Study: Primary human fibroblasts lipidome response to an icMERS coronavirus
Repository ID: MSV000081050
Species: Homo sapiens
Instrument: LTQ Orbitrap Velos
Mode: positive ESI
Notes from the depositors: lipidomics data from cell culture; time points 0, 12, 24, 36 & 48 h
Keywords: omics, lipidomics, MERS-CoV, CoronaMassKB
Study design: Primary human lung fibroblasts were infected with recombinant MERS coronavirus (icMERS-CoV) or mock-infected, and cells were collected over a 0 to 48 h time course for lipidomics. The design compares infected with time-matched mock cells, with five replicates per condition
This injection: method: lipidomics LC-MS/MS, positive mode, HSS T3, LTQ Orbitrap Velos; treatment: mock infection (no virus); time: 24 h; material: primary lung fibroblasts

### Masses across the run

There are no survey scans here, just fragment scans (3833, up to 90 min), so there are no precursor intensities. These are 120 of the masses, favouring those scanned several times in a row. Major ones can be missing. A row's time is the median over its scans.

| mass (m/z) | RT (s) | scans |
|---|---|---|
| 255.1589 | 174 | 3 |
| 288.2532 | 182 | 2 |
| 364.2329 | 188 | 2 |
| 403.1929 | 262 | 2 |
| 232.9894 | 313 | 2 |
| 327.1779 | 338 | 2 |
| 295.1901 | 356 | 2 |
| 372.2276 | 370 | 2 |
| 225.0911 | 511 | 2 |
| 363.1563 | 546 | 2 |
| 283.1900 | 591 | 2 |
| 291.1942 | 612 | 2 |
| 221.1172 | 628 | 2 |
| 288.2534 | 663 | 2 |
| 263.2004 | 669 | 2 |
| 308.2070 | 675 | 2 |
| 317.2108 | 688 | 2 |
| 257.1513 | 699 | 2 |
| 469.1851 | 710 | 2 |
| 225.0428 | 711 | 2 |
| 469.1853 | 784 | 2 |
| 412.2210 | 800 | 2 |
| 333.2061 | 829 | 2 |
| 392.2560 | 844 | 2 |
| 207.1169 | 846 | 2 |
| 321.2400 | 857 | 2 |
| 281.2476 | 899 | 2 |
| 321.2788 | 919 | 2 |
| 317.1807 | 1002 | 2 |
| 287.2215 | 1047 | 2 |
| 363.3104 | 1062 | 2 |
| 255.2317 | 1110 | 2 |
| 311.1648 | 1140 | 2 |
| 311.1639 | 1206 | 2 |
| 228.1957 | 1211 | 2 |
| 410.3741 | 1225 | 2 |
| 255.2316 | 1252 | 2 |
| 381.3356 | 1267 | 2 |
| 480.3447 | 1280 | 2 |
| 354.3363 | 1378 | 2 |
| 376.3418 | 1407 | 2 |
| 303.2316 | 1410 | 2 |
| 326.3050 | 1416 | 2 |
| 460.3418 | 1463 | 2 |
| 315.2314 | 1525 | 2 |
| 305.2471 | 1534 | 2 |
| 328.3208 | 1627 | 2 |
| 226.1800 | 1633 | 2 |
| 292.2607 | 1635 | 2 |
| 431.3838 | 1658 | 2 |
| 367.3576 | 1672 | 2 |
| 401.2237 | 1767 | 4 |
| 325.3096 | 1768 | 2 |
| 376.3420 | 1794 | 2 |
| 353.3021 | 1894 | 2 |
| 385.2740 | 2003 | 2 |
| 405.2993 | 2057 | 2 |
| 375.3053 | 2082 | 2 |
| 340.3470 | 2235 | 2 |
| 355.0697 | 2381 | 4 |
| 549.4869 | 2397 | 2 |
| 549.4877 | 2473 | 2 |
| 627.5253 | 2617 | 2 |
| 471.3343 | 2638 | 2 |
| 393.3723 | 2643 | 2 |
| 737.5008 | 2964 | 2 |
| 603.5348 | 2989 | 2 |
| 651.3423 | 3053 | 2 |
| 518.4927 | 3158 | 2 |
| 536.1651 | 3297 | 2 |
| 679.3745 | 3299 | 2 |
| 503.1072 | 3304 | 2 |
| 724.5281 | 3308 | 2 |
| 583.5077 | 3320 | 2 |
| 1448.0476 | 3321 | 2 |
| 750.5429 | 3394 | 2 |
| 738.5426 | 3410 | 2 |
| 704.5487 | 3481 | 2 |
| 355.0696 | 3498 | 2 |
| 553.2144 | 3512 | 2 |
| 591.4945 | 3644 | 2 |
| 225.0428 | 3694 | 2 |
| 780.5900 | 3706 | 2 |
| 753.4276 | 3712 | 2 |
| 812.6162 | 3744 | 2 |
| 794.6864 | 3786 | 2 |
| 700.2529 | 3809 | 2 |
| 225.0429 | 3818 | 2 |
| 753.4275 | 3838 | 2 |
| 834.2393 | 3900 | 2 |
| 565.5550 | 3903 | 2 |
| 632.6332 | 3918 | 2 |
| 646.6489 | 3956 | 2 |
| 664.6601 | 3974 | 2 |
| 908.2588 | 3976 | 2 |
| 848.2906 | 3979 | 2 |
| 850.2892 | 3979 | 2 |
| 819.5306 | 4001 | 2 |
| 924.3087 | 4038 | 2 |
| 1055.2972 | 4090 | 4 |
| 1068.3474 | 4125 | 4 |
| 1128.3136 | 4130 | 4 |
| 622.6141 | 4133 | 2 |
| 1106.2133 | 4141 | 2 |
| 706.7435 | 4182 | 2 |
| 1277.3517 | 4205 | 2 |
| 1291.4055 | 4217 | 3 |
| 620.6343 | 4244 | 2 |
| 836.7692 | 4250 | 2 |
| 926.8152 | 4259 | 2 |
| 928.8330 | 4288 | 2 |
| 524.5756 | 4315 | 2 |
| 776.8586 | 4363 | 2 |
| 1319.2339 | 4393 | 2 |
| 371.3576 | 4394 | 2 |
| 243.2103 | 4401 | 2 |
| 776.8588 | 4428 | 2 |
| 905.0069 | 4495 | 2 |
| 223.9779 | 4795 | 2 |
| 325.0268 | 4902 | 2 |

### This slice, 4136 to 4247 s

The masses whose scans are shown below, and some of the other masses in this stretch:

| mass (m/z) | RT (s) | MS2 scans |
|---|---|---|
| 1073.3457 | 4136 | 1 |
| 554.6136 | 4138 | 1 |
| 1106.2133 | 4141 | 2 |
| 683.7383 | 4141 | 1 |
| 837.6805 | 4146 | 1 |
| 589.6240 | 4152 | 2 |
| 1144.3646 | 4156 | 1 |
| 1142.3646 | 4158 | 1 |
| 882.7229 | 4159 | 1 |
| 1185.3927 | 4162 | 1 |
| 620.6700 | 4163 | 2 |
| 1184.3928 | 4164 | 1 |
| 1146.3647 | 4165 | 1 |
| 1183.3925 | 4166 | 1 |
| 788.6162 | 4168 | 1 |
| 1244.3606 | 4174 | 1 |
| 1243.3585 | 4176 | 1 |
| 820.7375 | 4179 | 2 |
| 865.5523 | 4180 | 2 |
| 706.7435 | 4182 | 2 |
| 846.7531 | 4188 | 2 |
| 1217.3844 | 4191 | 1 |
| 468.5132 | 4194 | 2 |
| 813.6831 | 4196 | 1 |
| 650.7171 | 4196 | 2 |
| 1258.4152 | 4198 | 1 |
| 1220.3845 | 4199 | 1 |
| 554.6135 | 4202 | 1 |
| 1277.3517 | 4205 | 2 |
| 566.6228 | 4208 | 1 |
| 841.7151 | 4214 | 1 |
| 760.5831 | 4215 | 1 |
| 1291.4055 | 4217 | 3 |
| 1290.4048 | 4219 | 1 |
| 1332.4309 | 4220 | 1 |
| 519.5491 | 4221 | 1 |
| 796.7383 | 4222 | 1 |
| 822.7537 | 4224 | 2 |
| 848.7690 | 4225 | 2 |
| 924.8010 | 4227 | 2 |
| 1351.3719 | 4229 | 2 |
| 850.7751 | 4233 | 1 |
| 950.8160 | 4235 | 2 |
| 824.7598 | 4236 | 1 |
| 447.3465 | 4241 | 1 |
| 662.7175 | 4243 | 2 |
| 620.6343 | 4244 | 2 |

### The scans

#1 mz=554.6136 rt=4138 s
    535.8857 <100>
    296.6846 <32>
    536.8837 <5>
Likely inorganic or metal-containing ion.

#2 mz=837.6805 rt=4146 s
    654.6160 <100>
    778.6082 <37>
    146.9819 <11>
Likely the lipid SM 42:1;O2 (C47H95N2O6P, [M+Na]+).
Assigned peaks:
- 778.6082 = C44H86NNaO6P+ (loss of C3H9N)
- 146.9819 = C2H5NaO4P+

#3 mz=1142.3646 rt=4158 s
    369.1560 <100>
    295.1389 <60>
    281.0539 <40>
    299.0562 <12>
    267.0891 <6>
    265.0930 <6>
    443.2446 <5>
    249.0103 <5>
Likely siloxane background ion. This scan alone may not settle the call.

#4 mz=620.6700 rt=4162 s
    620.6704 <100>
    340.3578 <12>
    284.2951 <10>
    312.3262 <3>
Best ion formula, uncertain: C42H86NO+.
Assigned peaks:
- 620.6704 = C42H86NO+ (precursor)
- 340.3578 = C22H46NO+
- 312.3262 = C20H42NO+
- 284.2951 = C18H38NO+

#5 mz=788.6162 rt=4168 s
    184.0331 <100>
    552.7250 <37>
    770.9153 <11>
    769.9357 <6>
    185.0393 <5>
Best ion formula, uncertain: C44H87NO8P+.

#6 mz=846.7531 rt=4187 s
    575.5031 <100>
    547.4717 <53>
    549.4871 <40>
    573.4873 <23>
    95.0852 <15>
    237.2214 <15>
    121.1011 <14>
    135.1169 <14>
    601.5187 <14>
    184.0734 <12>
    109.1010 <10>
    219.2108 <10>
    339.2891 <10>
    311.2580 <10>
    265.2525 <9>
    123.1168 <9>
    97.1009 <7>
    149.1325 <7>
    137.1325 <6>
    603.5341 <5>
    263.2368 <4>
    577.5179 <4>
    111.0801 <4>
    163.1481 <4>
[M+NH4]+ of TG 50:3, C53H96O6 (rule-based lipid annotation).
Assigned peaks:
- 603.5341 = C39H71O4+
- 601.5187 = C39H69O4+
- 577.5179 = C37H69O4+
- 575.5031 = C37H67O4+
- 573.4873 = C37H65O4+
- 549.4871 = C35H65O4+
- 547.4717 = C35H63O4+
- 339.2891 = C21H39O3+
- 311.2580 = C19H35O3+
- 265.2525 = C18H33O+
- 263.2368 = C18H31O+
- 237.2214 = C16H29O+
- 219.2108 = C16H27+
- 163.1481 = C12H19+
- 149.1325 = C11H17+
- 137.1325 = C10H17+
- 135.1169 = C10H15+
- 123.1168 = C9H15+
- 121.1011 = C9H13+
- 111.0801 = C7H11O+
- 109.1010 = C8H13+
- 97.1009 = C7H13+
- 95.0852 = C7H11+

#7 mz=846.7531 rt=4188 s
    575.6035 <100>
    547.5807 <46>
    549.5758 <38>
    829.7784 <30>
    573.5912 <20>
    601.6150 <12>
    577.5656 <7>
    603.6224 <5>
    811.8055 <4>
The ion is C53H100NO6+. This scan alone may not settle the call.

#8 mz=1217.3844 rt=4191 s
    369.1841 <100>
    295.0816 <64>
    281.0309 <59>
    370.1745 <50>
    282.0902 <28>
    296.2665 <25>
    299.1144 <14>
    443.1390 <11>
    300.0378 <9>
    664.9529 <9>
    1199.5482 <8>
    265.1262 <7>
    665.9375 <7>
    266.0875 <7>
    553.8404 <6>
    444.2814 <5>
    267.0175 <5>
Likely siloxane background ion. This scan alone may not settle the call.

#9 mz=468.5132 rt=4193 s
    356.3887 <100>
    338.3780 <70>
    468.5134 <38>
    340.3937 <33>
C31H66NO+; most likely C31H66NO as [M]+. No structure assigned.
Assigned peaks:
- 468.5134 = C31H66NO+ (precursor)
- 356.3887 = C23H50NO+
- 340.3937 = C23H50N+
- 338.3780 = C23H48N+

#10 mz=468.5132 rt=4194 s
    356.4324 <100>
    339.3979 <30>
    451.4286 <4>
The ion is C31H66NO+. This scan alone may not settle the call. Some main peaks are unassigned, so the spectrum may be mixed.

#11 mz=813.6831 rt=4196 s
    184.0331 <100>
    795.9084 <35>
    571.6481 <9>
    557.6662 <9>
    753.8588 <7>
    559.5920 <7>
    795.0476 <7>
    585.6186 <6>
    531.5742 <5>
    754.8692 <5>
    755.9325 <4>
Best ion formula, uncertain: C47H94N2O6P+. This scan alone may not settle the call. Some main peaks are unassigned, so the spectrum may be mixed.

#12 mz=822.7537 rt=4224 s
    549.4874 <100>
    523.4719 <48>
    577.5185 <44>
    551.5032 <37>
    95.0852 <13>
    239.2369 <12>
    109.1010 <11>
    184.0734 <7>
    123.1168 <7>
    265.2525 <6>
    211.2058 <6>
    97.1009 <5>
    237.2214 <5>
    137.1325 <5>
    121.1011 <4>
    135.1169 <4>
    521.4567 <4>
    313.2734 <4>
triacylglycerol; TG 48:1; C51H96O6; [M+NH4]+.
Assigned peaks:
- 577.5185 = C37H69O4+
- 551.5032 = C35H67O4+
- 549.4874 = C35H65O4+
- 523.4719 = C33H63O4+
- 521.4567 = C33H61O4+
- 313.2734 = C19H37O3+
- 265.2525 = C18H33O+
- 239.2369 = C16H31O+
- 237.2214 = C16H29O+
- 211.2058 = C14H27O+
- 137.1325 = C10H17+
- 135.1169 = C10H15+
- 123.1168 = C9H15+
- 121.1011 = C9H13+
- 109.1010 = C8H13+
- 97.1009 = C7H13+
- 95.0852 = C7H11+

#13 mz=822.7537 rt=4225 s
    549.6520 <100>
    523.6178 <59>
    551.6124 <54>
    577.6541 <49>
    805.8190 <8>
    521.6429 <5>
The ion is C51H100NO6+. This scan alone may not settle the call.

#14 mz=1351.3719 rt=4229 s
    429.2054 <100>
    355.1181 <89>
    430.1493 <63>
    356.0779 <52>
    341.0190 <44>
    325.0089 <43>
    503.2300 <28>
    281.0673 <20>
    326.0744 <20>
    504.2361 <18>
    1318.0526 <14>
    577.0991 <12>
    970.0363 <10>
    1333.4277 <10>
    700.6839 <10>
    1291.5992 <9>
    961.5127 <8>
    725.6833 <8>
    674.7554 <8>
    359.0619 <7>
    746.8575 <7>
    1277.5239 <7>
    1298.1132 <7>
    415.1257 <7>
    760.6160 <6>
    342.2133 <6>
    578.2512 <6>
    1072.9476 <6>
Likely siloxane background ion. This scan alone may not settle the call.

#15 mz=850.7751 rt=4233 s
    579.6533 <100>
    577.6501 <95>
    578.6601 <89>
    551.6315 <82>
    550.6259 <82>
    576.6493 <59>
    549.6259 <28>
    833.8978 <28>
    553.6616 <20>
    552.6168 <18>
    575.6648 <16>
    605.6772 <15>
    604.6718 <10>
Best ion formula, uncertain: C53H102NO6+. The selected precursor is its M+2 isotope peak.

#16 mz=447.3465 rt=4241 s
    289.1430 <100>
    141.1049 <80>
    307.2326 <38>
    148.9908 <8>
Best ion formula, uncertain: C28H47O4+. Some main peaks are unassigned, so the spectrum may be mixed.

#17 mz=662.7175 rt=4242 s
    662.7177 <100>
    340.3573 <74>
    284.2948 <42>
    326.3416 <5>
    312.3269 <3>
Best ion formula, uncertain: C45H92NO+.
Assigned peaks:
- 662.7177 = C45H92NO+ (precursor)
- 340.3573 = C22H46NO+
- 326.3416 = C21H44NO+
- 312.3269 = C20H42NO+
- 284.2948 = C18H38NO+

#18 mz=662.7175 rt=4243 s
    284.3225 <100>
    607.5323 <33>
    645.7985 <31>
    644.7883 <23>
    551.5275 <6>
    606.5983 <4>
Likely inorganic or metal-containing ion.

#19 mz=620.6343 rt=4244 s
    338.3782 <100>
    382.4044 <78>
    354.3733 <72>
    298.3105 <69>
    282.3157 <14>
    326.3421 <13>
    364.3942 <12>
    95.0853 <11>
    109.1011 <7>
The ion is C41H82NO2+.
Assigned peaks:
- 382.4044 = C25H52NO+
- 364.3942 = C25H50N+
- 354.3733 = C23H48NO+
- 338.3782 = C23H48N+
- 326.3421 = C21H44NO+
- 298.3105 = C19H40NO+
- 282.3157 = C19H40N+
- 109.1011 = C8H13+
- 95.0853 = C7H11+

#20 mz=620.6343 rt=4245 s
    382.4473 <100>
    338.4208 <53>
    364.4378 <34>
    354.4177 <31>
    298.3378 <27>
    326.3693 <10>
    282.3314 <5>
The ion is C41H82NO2+. This scan alone may not settle the call. Some main peaks are unassigned, so the spectrum may be mixed.

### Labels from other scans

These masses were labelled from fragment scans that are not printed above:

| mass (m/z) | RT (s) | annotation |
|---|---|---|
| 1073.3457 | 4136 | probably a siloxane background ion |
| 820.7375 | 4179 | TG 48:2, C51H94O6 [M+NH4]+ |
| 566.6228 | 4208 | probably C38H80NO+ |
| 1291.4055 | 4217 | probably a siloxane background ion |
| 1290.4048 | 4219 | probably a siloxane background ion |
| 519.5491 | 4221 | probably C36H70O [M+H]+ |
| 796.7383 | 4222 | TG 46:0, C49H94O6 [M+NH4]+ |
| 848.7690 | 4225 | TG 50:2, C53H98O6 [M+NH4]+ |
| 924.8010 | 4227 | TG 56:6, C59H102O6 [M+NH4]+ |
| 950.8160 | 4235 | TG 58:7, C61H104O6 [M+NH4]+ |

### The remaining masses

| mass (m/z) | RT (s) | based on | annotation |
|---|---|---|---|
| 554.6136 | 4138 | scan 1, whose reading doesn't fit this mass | unlabelled |
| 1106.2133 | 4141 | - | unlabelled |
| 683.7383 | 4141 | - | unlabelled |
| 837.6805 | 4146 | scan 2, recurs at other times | likely SM 42:1;O2, C47H95N2O6P [M+Na]+ (perhaps background, or a peak's tail) |
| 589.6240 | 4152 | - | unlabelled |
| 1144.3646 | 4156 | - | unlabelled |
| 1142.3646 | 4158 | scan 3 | probably a siloxane background ion |
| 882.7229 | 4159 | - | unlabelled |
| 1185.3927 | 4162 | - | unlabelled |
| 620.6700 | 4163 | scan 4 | tentatively C42H86NO+ |
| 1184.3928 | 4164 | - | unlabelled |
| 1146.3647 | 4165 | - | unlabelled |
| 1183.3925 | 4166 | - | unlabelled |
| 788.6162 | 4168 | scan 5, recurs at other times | tentatively C44H87NO8P+ (perhaps background, or a peak's tail) |
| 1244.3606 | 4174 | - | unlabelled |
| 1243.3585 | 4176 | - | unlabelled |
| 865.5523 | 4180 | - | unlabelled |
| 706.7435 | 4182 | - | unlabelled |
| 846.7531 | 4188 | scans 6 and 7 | TG 50:3, C53H96O6 [M+NH4]+ |
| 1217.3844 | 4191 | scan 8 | probably a siloxane background ion |
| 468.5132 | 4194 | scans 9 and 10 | probably C31H66NO [M]+ |
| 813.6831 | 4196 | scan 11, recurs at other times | tentatively C47H94N2O6P+ (the spectrum may be mixed) (perhaps background, or a peak's tail) |
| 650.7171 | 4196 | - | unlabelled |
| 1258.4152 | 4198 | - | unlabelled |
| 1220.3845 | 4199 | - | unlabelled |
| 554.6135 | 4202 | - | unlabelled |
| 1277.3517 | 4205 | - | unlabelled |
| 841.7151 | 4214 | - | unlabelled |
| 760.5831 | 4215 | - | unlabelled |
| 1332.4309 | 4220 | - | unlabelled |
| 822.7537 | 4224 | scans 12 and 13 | TG 48:1, C51H96O6 [M+NH4]+ |
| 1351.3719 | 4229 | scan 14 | probably a siloxane background ion |
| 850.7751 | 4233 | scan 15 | perhaps an isotope peak of C53H102NO6+ |
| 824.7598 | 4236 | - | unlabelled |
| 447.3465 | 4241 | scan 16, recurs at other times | tentatively C28H47O4+ (the spectrum may be mixed) (perhaps background, or a peak's tail) |
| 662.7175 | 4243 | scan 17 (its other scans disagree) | tentatively C45H92NO+ |
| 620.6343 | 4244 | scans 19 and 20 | C41H82NO2+ |